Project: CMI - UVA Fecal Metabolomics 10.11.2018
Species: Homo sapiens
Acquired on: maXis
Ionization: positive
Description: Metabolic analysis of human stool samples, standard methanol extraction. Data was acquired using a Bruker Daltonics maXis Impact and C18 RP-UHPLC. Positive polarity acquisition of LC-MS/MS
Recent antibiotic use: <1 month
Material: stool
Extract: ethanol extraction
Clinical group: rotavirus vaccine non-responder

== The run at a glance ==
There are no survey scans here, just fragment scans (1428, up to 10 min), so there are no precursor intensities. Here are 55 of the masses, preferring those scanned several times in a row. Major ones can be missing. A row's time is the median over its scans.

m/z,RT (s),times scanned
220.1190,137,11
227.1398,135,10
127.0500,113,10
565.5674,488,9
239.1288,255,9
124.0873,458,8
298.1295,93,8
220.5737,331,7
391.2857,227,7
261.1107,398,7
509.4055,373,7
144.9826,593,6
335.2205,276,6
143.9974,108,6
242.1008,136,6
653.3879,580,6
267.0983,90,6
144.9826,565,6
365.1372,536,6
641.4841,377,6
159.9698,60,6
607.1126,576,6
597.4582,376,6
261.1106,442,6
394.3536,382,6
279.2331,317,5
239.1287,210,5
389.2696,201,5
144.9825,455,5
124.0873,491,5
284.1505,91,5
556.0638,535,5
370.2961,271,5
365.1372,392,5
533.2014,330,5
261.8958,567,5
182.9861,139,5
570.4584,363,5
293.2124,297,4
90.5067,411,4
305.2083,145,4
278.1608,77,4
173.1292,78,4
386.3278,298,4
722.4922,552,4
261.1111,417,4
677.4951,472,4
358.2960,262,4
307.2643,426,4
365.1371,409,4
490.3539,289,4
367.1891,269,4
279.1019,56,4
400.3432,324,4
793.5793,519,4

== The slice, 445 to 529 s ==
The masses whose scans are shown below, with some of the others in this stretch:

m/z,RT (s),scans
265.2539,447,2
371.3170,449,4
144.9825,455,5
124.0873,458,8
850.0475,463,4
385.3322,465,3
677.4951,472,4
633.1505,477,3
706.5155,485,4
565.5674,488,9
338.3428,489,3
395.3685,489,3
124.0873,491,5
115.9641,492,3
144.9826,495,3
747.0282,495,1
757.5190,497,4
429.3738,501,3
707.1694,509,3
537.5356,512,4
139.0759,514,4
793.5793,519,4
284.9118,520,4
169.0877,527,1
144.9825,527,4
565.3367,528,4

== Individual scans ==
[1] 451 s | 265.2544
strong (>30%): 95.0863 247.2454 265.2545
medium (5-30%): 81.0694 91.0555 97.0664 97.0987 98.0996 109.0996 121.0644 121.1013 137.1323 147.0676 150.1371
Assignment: Tentative composition C18H33O+. This scan alone may not settle the call.

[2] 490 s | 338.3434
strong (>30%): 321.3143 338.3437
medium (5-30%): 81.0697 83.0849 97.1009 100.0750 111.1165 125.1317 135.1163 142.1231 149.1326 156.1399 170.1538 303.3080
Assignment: The ion is C22H44NO+. This scan alone may not settle the call.
Assigned peaks: m/z 81.0697 C6H9+; m/z 83.0849 C6H11+; m/z 97.1009 C7H13+; m/z 111.1165 C8H15+; m/z 135.1163 C10H15+; m/z 142.1231 C8H16NO+; m/z 149.1326 C11H17+; m/z 170.1538 C10H20NO+; m/z 338.3437 C22H44NO+ (precursor)

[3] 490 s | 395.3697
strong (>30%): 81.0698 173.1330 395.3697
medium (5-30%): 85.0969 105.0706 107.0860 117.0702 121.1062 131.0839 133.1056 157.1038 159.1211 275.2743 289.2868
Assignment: The ion is C29H47+. This scan alone may not settle the call.

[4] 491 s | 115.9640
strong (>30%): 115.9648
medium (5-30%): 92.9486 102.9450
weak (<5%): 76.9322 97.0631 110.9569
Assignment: Likely inorganic or metal-containing ion.

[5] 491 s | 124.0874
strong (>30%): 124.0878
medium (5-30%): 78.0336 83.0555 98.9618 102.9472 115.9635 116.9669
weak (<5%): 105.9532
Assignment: The ion is C6H10N3+. This scan alone may not settle the call.

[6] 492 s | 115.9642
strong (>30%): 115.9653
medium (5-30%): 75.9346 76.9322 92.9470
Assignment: Likely inorganic or metal-containing ion. This scan alone may not settle the call.

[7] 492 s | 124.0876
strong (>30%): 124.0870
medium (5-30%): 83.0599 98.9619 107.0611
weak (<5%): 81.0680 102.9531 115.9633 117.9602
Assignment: The ion is C6H10N3+.

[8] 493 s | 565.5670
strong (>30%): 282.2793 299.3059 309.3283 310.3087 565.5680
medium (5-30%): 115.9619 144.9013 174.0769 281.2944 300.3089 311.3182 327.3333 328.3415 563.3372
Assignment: The ion is C36H73N2O2+. Class: Fatty Acyls. This scan alone may not settle the call.
Assigned peaks: m/z 282.2793 C18H36NO+; m/z 299.3059 C18H39N2O+; m/z 309.3283 C20H41N2+; m/z 565.5680 C36H73N2O2+ (precursor)

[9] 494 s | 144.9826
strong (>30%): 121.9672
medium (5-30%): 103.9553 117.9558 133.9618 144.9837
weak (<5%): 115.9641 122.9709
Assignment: Likely inorganic or metal-containing ion.

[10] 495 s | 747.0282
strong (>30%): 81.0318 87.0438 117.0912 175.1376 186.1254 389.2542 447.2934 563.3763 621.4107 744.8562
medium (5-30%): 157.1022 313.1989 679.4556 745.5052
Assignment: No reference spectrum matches. No confident formula. Small ions: 157.1022 C12H13+, 87.0438 C4H7O2+.

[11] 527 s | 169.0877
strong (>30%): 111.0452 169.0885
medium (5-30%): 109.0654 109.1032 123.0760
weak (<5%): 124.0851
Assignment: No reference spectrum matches. No confident formula. Mass differences fit C2H4O2 to 109.0654. Small ions: 111.0452 C6H7O2+, 109.0654 C7H9O+.

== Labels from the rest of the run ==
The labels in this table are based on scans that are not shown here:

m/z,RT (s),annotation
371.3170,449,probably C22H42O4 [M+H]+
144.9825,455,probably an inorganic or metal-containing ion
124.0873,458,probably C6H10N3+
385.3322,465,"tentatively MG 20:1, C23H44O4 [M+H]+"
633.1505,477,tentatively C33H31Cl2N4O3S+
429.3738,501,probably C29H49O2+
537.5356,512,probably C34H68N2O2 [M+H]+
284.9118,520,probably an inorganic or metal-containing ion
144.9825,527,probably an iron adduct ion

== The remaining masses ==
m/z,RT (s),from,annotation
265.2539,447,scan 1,tentatively C18H33O+
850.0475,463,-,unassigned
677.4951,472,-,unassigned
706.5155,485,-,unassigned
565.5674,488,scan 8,probably C36H73N2O2+
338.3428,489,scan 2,probably C22H44NO+
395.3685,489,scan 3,probably C29H47+
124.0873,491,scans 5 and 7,probably C6H10N3+
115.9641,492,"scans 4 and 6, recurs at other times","probably an inorganic or metal-containing ion (perhaps background, or a peak's tail)"
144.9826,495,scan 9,probably an inorganic or metal-containing ion
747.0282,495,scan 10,unassigned
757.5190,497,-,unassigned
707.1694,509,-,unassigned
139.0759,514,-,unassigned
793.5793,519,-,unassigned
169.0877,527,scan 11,unassigned
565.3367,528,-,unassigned